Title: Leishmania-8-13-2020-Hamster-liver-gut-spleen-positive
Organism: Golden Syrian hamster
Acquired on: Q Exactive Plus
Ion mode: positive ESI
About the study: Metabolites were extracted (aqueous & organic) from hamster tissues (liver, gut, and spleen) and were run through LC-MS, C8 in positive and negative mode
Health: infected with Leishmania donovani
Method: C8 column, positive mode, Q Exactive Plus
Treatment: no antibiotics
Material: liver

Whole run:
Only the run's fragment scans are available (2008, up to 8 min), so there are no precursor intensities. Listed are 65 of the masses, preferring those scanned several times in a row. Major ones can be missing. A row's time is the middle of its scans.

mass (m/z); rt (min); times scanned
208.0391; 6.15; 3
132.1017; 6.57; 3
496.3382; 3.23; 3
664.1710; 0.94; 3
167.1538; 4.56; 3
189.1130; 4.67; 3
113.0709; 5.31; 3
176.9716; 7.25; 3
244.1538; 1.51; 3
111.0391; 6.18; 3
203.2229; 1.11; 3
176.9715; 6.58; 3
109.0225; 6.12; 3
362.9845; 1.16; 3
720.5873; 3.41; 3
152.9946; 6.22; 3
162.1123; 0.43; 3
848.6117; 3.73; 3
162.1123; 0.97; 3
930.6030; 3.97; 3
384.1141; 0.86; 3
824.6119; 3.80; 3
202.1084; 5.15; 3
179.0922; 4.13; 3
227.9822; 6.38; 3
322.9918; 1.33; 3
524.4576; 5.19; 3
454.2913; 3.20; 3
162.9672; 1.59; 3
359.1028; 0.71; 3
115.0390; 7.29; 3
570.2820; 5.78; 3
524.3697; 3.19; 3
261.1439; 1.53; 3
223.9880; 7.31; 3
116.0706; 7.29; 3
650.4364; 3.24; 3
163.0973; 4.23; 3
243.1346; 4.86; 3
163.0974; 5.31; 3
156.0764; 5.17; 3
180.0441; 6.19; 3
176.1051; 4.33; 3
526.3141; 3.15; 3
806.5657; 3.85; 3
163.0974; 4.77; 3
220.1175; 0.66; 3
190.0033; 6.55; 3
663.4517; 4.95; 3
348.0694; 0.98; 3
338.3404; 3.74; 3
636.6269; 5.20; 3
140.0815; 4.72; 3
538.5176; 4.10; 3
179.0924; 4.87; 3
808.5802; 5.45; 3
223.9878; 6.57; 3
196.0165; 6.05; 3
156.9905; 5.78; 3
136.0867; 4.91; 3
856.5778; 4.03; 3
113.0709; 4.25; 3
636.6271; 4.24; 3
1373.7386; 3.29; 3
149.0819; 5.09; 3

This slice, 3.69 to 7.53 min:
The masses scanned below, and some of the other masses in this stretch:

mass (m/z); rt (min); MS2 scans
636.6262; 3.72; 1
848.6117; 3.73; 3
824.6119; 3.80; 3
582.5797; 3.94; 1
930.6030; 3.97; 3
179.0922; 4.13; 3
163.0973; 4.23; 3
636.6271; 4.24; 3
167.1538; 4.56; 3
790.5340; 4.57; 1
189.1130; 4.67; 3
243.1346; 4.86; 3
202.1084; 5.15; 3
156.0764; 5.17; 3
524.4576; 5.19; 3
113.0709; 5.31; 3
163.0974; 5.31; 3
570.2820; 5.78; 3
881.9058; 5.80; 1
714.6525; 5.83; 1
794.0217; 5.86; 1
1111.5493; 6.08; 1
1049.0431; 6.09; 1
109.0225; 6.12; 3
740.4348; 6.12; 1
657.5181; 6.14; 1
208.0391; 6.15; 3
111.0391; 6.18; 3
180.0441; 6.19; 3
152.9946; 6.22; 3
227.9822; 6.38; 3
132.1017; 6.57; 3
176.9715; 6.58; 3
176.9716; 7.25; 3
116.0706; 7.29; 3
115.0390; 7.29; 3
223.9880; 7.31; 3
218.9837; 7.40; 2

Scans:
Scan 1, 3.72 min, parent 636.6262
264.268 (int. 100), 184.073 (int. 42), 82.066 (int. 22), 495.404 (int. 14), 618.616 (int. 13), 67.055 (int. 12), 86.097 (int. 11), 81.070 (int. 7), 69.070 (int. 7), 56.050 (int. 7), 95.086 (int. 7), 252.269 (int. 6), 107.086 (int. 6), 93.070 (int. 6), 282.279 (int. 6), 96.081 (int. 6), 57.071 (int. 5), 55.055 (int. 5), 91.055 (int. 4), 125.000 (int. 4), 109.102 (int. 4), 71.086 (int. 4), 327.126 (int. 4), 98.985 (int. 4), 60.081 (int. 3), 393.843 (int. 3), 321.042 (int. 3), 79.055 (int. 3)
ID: The fragments point to ceramide: Cer 18:1;O2/23:0, C41H81NO3, [M+H]+. Double-bond positions are not determined.
Peak formulas, by exact mass:
  282.279 C18H36NO+
  264.268 C18H34N+
  252.269 C17H34N+
  107.086 C8H11+
  96.081 C6H10N+
  95.086 C7H11+
  93.070 C7H9+
  91.055 C7H7+
  82.066 C5H8N+
  81.070 C6H9+
  69.070 C5H9+
  67.055 C5H7+
  57.071 C4H9+
  56.050 C3H6N+
  55.055 C4H7+

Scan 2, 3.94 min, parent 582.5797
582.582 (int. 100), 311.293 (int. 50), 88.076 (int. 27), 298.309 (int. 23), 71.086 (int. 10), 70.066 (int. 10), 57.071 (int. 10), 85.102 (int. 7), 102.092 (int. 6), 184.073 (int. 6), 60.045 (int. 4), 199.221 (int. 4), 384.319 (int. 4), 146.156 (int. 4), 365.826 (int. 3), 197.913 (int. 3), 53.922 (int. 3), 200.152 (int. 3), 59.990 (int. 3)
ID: By mass alone: 102.092 C5H12NO+, 88.076 C4H10NO+, 85.102 C6H13+, 71.086 C5H11+, 70.066 C4H8N+, 60.045 C2H6NO+, 57.071 C4H9+. Commonly read as 70.066 (proline immonium), though other structures fit. No confident formula. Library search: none.

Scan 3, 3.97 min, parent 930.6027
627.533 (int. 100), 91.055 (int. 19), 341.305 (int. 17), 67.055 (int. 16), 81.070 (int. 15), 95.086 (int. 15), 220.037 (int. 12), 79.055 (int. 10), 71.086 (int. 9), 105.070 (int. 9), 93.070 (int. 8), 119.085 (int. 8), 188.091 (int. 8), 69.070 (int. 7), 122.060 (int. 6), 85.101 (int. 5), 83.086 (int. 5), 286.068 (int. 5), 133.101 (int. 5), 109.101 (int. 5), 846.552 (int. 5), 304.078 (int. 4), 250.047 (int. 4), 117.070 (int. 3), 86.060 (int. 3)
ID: Ion C49H89NO13P+, likely [M+H]+ of C49H88NO13P; structure open.

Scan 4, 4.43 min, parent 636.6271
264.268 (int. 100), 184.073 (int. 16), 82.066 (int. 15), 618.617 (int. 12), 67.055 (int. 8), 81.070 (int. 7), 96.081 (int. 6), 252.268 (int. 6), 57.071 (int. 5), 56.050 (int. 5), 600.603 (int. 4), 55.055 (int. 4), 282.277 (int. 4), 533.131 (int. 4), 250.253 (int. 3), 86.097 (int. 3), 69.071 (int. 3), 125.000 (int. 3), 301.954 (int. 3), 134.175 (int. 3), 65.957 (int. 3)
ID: Tentatively the lipid Cer 41:1;O2 (C41H81NO3, [M+H]+). Estimated probability 0.60.
Peak formulas, by exact mass:
  618.617 C41H80NO2+ (loss of H2O)
  264.268 C18H34N+
  96.081 C6H10N+
  82.066 C5H8N+
  81.070 C6H9+
  67.055 C5H7+
  57.071 C4H9+
  56.050 C3H6N+
  55.055 C4H7+

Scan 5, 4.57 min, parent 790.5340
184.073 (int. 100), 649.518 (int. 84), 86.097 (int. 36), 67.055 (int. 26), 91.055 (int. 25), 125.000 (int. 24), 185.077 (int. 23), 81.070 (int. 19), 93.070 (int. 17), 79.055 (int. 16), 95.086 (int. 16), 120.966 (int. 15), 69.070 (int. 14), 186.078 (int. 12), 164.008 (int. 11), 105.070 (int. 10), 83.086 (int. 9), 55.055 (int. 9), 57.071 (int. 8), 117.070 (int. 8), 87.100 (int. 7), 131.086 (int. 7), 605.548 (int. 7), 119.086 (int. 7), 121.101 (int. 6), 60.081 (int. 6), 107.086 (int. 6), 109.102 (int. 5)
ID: Tentative composition C45H77NO8P+. Estimated probability 0.86. Likely class: Glycerophospholipids.
Peak formulas, by exact mass:
  184.073 C5H15NO4P+
  131.086 C10H11+
  125.000 C2H6O4P+
  121.101 C9H13+
  119.086 C9H11+
  117.070 C9H9+
  109.102 C8H13+
  107.086 C8H11+
  105.070 C8H9+
  95.086 C7H11+
  93.070 C7H9+
  91.055 C7H7+
  86.097 C5H12N+
  83.086 C6H11+
  81.070 C6H9+
  79.055 C6H7+
  69.070 C5H9+
  67.055 C5H7+
  60.081 C3H10N+
  57.071 C4H9+
  55.055 C4H7+

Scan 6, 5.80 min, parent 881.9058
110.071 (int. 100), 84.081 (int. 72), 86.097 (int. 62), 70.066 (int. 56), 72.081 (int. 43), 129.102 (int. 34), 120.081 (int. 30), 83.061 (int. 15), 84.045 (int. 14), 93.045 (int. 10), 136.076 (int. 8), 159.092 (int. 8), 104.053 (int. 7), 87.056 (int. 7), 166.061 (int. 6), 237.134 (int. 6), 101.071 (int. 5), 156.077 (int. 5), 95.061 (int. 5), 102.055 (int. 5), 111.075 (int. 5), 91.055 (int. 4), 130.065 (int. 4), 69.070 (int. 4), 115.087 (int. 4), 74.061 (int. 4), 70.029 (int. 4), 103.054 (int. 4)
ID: By mass alone: 159.092 C10H11N2+, 156.077 C6H10N3O2+, 120.081 C8H10N+, 110.071 C5H8N3+, 101.071 C4H9N2O+, 95.061 C5H7N2+, 93.045 C5H5N2+, 87.056 C3H7N2O+, 86.097 C5H12N+, 84.081 C5H10N+, 84.045 C4H6NO+, 83.061 C4H7N2+, 72.081 C4H10N+, 70.066 C4H8N+. Commonly read as 120.081 (phenylalanine immonium), 110.071 (histidine immonium), 86.097 (leucine or isoleucine immonium), though other structures fit. No confident formula. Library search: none.

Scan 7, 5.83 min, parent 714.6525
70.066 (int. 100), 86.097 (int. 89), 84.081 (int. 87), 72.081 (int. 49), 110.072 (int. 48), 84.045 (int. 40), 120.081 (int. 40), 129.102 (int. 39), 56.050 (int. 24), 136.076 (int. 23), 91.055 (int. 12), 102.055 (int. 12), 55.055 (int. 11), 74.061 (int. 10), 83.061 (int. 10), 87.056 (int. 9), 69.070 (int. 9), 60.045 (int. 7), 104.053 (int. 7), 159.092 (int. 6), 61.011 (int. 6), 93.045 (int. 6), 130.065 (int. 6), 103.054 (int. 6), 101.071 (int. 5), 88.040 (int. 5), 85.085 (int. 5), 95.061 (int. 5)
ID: By mass alone: 159.092 C10H11N2+, 130.065 C9H8N+, 120.081 C8H10N+, 110.072 C5H8N3+, 103.054 C8H7+, 102.055 C4H8NO2+, 101.071 C4H9N2O+, 93.045 C5H5N2+, 91.055 C7H7+, 88.040 C3H6NO2+, 87.056 C3H7N2O+, 86.097 C5H12N+, 84.081 C5H10N+, 84.045 C4H6NO+, 83.061 C4H7N2+, 74.061 C3H8NO+, 72.081 C4H10N+, 70.066 C4H8N+, 69.070 C5H9+, 60.045 C2H6NO+, 56.050 C3H6N+, 55.055 C4H7+. Commonly read as 120.081 (phenylalanine immonium), 110.072 (histidine immonium), 84.081 (lysine or pipecolate immonium), though other structures fit. No confident formula. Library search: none.

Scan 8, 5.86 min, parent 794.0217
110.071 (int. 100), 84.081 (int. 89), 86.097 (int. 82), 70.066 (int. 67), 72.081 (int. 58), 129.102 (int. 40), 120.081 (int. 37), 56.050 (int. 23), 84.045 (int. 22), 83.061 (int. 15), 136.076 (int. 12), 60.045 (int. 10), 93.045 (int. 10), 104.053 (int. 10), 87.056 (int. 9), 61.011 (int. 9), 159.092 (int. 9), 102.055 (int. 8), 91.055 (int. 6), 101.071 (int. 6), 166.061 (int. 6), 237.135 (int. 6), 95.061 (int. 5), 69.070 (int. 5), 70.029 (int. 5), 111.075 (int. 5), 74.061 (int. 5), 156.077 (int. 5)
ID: By mass alone: 159.092 C10H11N2+, 120.081 C8H10N+, 110.071 C5H8N3+, 102.055 C4H8NO2+, 101.071 C4H9N2O+, 95.061 C5H7N2+, 93.045 C5H5N2+, 91.055 C7H7+, 87.056 C3H7N2O+, 86.097 C5H12N+, 84.081 C5H10N+, 84.045 C4H6NO+, 83.061 C4H7N2+, 74.061 C3H8NO+, 72.081 C4H10N+, 70.066 C4H8N+, 70.029 C3H4NO+, 69.070 C5H9+, 60.045 C2H6NO+, 56.050 C3H6N+. Commonly read as 120.081 (phenylalanine immonium), 110.071 (histidine immonium), 86.097 (leucine or isoleucine immonium), though other structures fit. No confident formula. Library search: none.

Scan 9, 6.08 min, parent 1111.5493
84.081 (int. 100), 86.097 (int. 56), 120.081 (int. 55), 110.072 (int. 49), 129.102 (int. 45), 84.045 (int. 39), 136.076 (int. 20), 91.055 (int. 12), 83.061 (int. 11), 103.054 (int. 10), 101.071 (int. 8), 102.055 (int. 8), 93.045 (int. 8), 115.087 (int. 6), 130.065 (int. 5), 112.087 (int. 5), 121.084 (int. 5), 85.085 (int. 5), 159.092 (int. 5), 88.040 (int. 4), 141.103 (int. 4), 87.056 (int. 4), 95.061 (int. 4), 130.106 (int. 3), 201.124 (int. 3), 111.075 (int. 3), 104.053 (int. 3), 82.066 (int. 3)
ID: By mass alone: 130.065 C9H8N+, 120.081 C8H10N+, 115.087 C5H11N2O+, 110.072 C5H8N3+, 103.054 C8H7+, 102.055 C4H8NO2+, 101.071 C4H9N2O+, 93.045 C5H5N2+, 91.055 C7H7+, 86.097 C5H12N+, 84.081 C5H10N+, 84.045 C4H6NO+, 83.061 C4H7N2+. Commonly read as 120.081 (phenylalanine immonium), 110.072 (histidine immonium), 86.097 (leucine or isoleucine immonium), though other structures fit. No confident formula. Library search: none.

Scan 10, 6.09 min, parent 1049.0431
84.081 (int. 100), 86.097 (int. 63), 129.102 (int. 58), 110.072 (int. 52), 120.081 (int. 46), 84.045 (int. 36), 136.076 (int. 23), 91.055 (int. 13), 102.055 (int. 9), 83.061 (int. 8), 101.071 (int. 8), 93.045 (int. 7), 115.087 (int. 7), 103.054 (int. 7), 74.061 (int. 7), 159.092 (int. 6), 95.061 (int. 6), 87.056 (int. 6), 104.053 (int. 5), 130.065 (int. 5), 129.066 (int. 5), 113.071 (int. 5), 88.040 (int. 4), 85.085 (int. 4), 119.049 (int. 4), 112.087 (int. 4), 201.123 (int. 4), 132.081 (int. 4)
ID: By mass alone: 159.092 C10H11N2+, 130.065 C9H8N+, 120.081 C8H10N+, 115.087 C5H11N2O+, 110.072 C5H8N3+, 103.054 C8H7+, 102.055 C4H8NO2+, 101.071 C4H9N2O+, 95.061 C5H7N2+, 93.045 C5H5N2+, 91.055 C7H7+, 87.056 C3H7N2O+, 86.097 C5H12N+, 84.081 C5H10N+, 84.045 C4H6NO+, 83.061 C4H7N2+, 74.061 C3H8NO+. Commonly read as 120.081 (phenylalanine immonium), 110.072 (histidine immonium), 86.097 (leucine or isoleucine immonium), though other structures fit. No confident formula. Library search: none.

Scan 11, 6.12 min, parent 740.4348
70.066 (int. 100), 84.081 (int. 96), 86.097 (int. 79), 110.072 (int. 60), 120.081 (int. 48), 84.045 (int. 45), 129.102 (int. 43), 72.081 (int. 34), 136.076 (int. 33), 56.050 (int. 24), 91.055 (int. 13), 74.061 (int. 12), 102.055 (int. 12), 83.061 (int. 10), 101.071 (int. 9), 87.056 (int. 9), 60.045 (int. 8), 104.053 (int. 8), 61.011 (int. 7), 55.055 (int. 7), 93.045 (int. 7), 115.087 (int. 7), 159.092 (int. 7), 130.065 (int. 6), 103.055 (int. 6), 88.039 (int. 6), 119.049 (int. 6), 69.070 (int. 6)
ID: By mass alone: 159.092 C10H11N2+, 130.065 C9H8N+, 120.081 C8H10N+, 115.087 C5H11N2O+, 110.072 C5H8N3+, 103.055 C8H7+, 102.055 C4H8NO2+, 101.071 C4H9N2O+, 93.045 C5H5N2+, 91.055 C7H7+, 88.039 C3H6NO2+, 87.056 C3H7N2O+, 86.097 C5H12N+, 84.081 C5H10N+, 84.045 C4H6NO+, 83.061 C4H7N2+, 74.061 C3H8NO+, 72.081 C4H10N+, 70.066 C4H8N+, 69.070 C5H9+, 60.045 C2H6NO+, 56.050 C3H6N+, 55.055 C4H7+. Commonly read as 120.081 (phenylalanine immonium), 110.072 (histidine immonium), 86.097 (leucine or isoleucine immonium), though other structures fit. No confident formula. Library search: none.

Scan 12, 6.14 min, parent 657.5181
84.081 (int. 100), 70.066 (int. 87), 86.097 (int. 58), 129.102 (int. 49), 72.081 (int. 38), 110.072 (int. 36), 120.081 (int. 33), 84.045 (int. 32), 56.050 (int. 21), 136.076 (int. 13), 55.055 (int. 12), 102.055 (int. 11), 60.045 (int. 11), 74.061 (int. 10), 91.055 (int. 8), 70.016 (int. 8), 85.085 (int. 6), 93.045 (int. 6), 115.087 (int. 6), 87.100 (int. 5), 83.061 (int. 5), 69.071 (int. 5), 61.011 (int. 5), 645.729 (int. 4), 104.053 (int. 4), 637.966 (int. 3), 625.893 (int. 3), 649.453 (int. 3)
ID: By mass alone: 136.076 C8H10NO+, 120.081 C8H10N+, 115.087 C5H11N2O+, 110.072 C5H8N3+, 102.055 C4H8NO2+, 93.045 C5H5N2+, 91.055 C7H7+, 86.097 C5H12N+, 84.081 C5H10N+, 84.045 C4H6NO+, 83.061 C4H7N2+, 74.061 C3H8NO+, 72.081 C4H10N+, 70.066 C4H8N+, 69.071 C5H9+, 60.045 C2H6NO+, 56.050 C3H6N+, 55.055 C4H7+. Commonly read as 120.081 (phenylalanine immonium), 110.072 (histidine immonium), 86.097 (leucine or isoleucine immonium), though other structures fit. Candidate ion formulas, none certain: C40H69N2O5+ 0.38. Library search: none.

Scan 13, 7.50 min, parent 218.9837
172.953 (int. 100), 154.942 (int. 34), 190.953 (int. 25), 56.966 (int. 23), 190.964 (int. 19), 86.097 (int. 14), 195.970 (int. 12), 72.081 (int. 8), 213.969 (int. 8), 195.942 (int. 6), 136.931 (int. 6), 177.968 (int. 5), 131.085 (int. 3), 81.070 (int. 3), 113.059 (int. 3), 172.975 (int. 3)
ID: Likely inorganic or metal-containing ion. Estimated probability 0.80.

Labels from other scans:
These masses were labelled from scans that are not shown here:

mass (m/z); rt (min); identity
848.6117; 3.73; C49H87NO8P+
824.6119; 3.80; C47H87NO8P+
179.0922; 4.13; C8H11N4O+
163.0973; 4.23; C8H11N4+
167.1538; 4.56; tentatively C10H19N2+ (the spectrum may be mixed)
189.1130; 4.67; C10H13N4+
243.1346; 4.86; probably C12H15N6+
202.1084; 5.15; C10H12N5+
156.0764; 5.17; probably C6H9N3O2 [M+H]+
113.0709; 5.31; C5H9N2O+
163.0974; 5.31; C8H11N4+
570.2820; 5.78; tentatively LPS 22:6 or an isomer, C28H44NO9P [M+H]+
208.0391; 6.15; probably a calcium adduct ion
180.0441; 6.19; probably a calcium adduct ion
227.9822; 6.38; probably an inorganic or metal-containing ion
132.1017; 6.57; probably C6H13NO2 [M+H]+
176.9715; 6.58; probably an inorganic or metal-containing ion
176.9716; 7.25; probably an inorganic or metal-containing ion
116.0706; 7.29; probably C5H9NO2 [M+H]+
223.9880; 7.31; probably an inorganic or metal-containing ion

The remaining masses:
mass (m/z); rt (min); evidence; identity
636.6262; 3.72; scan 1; Cer 18:1;O2/23:0, C41H81NO3 [M+H]+
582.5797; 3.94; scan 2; no label
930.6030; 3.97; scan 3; probably C49H88NO13P [M+H]+
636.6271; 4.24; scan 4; tentatively Cer 41:1;O2, C41H81NO3 [M+H]+
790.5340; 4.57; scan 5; tentatively C45H77NO8P+
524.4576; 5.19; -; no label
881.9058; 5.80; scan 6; no label
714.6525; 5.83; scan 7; no label
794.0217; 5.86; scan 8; no label
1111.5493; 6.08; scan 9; no label
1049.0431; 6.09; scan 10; no label
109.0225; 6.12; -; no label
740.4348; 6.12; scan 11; no label
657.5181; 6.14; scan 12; no label
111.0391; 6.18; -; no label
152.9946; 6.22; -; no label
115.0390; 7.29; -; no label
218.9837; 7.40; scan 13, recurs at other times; probably an inorganic or metal-containing ion (perhaps background, or a peak's tail)